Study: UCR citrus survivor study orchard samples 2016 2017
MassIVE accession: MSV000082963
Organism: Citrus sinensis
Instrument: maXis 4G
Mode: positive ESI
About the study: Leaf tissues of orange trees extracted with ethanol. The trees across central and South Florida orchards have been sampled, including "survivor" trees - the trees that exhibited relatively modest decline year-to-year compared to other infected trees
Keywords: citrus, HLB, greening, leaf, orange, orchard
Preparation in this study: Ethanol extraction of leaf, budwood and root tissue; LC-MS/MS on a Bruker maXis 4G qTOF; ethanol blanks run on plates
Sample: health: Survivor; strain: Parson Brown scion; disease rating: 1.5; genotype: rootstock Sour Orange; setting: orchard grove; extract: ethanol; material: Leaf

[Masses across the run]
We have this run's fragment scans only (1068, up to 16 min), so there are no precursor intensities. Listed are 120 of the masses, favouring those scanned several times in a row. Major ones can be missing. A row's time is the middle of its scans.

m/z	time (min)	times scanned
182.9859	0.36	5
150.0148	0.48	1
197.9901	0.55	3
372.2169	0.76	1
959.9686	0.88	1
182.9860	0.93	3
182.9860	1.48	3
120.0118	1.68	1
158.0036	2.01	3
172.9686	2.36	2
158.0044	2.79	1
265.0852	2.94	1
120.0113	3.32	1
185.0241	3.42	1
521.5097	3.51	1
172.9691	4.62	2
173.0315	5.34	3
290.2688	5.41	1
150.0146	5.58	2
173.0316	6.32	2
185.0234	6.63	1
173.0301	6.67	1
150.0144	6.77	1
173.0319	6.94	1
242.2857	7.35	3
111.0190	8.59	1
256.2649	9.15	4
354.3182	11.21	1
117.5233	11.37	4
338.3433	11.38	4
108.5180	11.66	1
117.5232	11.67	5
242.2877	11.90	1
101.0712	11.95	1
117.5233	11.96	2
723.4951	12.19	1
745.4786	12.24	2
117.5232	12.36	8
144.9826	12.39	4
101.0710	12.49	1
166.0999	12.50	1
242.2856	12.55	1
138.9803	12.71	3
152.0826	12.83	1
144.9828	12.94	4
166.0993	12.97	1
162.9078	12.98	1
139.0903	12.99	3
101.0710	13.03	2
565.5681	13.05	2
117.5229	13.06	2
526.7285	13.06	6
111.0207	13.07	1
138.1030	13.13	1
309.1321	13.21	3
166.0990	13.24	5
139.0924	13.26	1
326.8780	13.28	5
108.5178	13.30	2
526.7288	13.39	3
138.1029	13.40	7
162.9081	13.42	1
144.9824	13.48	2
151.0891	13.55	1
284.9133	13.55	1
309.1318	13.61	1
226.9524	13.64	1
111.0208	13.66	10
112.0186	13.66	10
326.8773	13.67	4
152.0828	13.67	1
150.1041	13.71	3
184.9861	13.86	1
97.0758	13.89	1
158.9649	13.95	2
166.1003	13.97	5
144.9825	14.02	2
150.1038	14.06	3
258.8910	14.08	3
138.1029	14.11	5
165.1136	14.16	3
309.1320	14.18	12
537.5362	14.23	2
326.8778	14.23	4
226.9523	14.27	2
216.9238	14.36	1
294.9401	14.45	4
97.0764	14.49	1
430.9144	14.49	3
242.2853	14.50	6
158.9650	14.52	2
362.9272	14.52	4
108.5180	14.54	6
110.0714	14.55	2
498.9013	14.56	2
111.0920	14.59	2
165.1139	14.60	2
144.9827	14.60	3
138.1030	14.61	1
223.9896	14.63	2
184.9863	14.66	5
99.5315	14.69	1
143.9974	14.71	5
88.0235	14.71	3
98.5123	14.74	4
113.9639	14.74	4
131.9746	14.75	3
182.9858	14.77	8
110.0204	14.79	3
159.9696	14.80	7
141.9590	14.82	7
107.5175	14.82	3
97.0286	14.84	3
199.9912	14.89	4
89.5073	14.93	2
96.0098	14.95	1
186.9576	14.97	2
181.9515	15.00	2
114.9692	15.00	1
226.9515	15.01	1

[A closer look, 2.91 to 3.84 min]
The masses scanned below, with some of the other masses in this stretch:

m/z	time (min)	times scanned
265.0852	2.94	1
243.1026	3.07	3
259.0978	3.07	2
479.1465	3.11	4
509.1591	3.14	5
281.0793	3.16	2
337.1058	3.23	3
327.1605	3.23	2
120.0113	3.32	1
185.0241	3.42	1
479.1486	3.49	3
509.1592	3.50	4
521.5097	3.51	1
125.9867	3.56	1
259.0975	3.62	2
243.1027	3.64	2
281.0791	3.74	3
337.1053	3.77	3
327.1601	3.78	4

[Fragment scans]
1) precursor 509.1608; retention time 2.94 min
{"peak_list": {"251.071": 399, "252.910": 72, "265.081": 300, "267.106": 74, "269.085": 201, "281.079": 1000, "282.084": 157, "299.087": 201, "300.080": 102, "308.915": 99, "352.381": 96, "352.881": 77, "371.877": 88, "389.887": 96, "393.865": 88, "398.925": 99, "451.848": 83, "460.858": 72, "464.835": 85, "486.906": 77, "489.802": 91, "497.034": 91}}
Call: Tentative formulas, best first: C19H29N2O14+ 0.09.

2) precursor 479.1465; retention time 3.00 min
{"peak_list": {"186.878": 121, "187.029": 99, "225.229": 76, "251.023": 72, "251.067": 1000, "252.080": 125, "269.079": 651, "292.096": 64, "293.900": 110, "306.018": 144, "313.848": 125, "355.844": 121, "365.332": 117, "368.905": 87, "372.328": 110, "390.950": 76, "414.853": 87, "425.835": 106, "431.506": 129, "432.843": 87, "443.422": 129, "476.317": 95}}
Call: The ion is C28H24NaO6+. A better scan would help confirm this.
Assigned peaks: 251.067: C14H12NaO3+

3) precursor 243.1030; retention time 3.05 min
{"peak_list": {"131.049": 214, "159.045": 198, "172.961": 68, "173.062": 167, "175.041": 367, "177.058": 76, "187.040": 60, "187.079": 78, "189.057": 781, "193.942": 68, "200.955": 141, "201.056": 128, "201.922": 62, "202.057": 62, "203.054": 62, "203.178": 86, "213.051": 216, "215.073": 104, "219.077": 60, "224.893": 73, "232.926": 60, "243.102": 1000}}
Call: Ion C15H15O3+, likely [M+H]+ of C15H14O3; structure open.

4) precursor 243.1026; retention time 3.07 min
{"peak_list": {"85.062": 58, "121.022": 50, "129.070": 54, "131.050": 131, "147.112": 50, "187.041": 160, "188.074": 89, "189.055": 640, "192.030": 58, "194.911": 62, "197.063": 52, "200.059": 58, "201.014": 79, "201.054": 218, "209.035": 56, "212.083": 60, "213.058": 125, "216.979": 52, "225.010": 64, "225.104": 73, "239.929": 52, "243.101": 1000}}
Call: Ion formula probably C15H15O3+. Likely class: Coumarins and derivatives.
Assigned peaks: 129.070: C10H9+ loss of C5H6O3 | 131.050: C9H7O+ loss of C6H8O2 | 189.055: C11H9O3+ loss of C4H6 | 201.054: C12H9O3+ loss of C3H6 | 243.101: C15H15O3+ (precursor)

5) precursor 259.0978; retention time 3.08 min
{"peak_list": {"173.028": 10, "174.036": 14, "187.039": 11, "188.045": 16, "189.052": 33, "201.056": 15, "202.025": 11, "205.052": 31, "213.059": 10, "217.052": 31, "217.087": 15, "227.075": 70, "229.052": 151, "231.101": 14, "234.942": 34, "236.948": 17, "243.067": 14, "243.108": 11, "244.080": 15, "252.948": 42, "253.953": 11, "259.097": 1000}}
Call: Ion formula probably C15H15O4+.

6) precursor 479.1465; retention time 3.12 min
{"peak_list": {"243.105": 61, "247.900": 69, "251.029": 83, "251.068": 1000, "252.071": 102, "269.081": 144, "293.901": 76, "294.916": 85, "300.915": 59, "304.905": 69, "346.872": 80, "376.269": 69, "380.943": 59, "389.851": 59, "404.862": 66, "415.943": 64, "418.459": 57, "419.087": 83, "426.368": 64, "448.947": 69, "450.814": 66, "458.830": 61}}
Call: Ion formula probably C28H24NaO6+. This ion alone may not settle the call.
Assigned peaks: 251.029: C13H8NaO4+ | 269.081: C16H13O4+ | 419.087: C25H16NaO5+ loss of C3H8O

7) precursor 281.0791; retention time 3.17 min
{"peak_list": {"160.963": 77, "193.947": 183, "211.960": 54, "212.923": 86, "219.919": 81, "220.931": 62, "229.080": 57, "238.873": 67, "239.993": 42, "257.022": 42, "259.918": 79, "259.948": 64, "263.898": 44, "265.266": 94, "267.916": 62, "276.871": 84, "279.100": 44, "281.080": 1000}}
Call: The ion is C15H14NaO4+. This ion alone may not settle the call.

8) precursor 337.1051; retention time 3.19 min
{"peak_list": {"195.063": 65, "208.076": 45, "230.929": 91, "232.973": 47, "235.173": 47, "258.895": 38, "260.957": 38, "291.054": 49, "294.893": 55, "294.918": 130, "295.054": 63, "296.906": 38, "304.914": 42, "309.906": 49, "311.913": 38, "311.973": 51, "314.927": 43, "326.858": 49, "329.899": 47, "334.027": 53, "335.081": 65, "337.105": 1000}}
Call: Ion formula probably C20H17O5+. A better scan would help confirm this.

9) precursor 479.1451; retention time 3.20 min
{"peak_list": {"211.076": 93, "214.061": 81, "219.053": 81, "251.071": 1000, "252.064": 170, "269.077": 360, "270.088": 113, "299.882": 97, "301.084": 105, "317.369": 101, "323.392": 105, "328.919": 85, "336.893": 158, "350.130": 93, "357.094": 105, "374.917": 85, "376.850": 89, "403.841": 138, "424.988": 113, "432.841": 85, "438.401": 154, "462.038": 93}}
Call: Ion formula probably C28H24NaO6+. This ion alone may not settle the call.
Assigned peaks: 211.076: C14H11O2+ | 251.071: C16H11O3+ | 269.077: C14H14NaO4+

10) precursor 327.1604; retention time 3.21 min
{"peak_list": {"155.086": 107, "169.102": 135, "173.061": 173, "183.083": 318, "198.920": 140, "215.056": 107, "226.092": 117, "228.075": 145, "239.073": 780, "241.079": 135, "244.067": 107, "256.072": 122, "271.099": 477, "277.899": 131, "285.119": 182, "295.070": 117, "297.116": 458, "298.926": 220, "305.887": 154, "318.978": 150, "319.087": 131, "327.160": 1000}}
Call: The ion is C20H23O4+. A better scan would help confirm this. Much of the strong signal is not assigned to this ion.

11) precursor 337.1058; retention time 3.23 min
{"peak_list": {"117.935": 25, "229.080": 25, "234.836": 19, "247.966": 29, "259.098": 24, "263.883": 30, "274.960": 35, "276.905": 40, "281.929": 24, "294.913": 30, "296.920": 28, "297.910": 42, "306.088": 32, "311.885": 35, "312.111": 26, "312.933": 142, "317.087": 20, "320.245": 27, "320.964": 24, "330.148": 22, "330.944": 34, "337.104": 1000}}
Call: Ion formula probably C20H17O5+. A better scan would help confirm this.

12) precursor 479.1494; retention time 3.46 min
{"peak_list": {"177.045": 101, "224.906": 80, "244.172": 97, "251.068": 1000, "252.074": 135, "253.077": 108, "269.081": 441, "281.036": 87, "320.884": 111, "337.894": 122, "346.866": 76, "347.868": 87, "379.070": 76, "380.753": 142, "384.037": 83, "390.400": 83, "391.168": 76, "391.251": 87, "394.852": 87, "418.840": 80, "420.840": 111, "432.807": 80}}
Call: Ion formula probably C21H28NaO11+. A better scan would help confirm this.

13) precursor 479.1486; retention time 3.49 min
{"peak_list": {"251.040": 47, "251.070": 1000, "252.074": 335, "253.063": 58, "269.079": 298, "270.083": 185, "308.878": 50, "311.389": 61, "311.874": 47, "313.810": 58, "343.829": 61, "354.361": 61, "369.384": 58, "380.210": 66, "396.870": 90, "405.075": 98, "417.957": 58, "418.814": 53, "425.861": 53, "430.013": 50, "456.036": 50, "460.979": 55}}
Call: Ion formula probably C30H23O6+.
Assigned peaks: 251.070: C16H11O3+ | 269.079: C16H13O4+

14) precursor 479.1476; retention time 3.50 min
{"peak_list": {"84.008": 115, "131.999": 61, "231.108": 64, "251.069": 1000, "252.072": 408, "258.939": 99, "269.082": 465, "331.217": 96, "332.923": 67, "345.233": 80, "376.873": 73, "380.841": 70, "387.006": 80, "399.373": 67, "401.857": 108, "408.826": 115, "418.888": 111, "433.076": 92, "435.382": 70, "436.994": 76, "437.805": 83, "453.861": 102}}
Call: Ion formula probably C21H28NaO11+. A better scan would help confirm this.

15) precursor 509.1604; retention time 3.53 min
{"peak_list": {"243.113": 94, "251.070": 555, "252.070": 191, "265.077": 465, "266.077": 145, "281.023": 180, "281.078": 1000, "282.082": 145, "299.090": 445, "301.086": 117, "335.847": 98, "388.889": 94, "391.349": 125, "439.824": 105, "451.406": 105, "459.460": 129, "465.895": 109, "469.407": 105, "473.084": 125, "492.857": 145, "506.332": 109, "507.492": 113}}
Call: Tentative formulas, best first: C19H29N2O14+ 0.11.

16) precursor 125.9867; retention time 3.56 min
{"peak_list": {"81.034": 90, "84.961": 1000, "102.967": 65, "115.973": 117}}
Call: Likely inorganic or metal-containing ion.

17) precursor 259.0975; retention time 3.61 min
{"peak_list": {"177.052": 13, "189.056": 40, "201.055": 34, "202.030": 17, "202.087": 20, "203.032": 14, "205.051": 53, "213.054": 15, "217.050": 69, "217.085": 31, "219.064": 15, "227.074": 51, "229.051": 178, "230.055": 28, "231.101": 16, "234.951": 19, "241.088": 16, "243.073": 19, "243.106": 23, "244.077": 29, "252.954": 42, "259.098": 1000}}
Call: Ion C15H15O4+, likely [M+H]+ of C15H14O4; structure open.

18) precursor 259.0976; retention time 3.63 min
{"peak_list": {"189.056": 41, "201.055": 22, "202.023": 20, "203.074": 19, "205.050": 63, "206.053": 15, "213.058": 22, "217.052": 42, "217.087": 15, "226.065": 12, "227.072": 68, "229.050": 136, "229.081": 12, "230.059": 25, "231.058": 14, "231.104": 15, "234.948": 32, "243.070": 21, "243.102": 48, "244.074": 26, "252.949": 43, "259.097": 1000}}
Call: The ion is C15H15O4+. A better scan would help confirm this.

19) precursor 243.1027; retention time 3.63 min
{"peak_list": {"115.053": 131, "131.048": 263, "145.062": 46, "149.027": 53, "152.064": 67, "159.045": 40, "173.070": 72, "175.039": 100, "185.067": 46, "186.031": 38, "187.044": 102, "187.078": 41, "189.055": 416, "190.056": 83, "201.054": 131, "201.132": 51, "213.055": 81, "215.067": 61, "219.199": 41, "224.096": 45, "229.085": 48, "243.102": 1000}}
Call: Ion C15H15O3+, likely [M+H]+ of C15H14O3; structure open. Likely class: Coumarins and derivatives.
Assigned peaks: 115.053: C9H7+ loss of C6H8O3 | 131.048: C9H7O+ loss of C6H8O2 | 175.039: C10H7O3+ loss of C5H8 | 189.055: C11H9O3+ loss of C4H6 | 201.054: C12H9O3+ loss of C3H6 | 213.055: C13H9O3+ loss of C2H6 | 229.085: C14H13O3+ loss of CH2 | 243.102: C15H15O3+ (precursor)

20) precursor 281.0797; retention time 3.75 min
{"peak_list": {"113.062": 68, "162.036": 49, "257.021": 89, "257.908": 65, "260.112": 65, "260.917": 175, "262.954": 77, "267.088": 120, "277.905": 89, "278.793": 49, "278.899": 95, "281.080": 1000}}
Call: The ion is C15H14NaO4+. This ion alone may not settle the call.

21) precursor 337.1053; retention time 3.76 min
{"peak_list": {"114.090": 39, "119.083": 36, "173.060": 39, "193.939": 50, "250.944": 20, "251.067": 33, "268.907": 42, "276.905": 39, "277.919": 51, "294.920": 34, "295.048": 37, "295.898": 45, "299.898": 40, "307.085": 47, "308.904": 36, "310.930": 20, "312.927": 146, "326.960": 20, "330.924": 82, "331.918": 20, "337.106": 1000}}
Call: Ion formula probably C18H18NaO5+. This ion alone may not settle the call.

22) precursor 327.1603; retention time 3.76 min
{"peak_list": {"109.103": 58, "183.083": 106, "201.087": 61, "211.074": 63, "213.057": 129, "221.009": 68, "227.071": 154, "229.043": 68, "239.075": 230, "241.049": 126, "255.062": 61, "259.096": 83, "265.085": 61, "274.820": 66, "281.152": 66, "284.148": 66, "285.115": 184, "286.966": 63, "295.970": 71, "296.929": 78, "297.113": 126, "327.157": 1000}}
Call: Ion formula probably C20H23O4+.

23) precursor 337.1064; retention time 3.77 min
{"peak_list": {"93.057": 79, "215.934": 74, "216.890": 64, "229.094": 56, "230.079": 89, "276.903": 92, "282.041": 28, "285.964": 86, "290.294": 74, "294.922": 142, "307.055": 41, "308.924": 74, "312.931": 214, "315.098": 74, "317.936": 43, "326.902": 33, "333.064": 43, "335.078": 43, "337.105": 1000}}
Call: Ion formula probably C18H18NaO5+. This ion alone may not settle the call.

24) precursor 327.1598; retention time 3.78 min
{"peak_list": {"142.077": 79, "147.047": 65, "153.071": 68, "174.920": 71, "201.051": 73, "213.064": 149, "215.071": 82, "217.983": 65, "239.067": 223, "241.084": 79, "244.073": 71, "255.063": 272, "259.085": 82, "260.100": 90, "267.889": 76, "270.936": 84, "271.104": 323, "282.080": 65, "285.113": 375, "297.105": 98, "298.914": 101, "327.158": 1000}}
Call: Ion formula probably C20H23O4+. A better scan would help confirm this.

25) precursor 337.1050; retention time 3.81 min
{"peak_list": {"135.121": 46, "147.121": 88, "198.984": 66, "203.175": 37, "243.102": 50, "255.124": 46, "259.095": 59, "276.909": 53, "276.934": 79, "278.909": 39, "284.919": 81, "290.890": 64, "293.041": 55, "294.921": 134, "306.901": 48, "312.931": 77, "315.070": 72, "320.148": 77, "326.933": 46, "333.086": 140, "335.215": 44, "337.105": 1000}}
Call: The ion is C18H18NaO5+. This ion alone may not settle the call.

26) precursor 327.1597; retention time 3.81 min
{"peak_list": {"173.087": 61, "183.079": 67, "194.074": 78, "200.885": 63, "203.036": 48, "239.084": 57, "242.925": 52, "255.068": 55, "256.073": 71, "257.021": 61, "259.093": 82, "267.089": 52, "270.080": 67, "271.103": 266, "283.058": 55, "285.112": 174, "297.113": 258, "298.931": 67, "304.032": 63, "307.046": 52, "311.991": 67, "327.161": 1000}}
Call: Ion C20H23O4+, likely [M+H]+ of C20H22O4; structure open.

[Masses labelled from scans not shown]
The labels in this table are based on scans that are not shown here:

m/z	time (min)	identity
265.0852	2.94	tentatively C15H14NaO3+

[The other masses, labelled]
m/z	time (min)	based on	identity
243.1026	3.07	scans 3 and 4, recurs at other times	probably C15H14O3 [M+H]+ (perhaps background, or a peak's tail)
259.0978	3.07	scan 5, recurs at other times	tentatively C15H15O4+ (perhaps background, or a peak's tail)
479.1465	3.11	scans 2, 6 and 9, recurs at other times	probably C28H24NaO6+ (perhaps background, or a peak's tail)
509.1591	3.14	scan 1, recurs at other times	unknown (perhaps background, or a peak's tail)
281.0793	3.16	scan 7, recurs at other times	probably C15H14NaO4+ (perhaps background, or a peak's tail)
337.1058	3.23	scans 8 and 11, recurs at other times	tentatively C20H17O5+ (perhaps background, or a peak's tail)
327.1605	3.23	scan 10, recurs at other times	probably C20H23O4+ (the spectrum may be mixed) (perhaps background, or a peak's tail)
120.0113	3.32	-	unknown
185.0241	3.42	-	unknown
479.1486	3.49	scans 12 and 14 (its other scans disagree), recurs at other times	tentatively C21H28NaO11+ (perhaps background, or a peak's tail)
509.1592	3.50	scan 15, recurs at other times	unknown (perhaps background, or a peak's tail)
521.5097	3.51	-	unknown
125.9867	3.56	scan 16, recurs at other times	probably an inorganic or metal-containing ion (perhaps background, or a peak's tail)
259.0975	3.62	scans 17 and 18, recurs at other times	probably C15H14O4 [M+H]+ (perhaps background, or a peak's tail)
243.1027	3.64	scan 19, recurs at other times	probably C15H14O3 [M+H]+ (perhaps background, or a peak's tail)
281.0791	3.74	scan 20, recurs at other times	probably C15H14NaO4+ (perhaps background, or a peak's tail)
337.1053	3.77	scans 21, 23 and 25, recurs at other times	tentatively C18H18NaO5+ (perhaps background, or a peak's tail)
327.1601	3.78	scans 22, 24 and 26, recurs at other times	probably C20H22O4 [M+H]+ (perhaps background, or a peak's tail)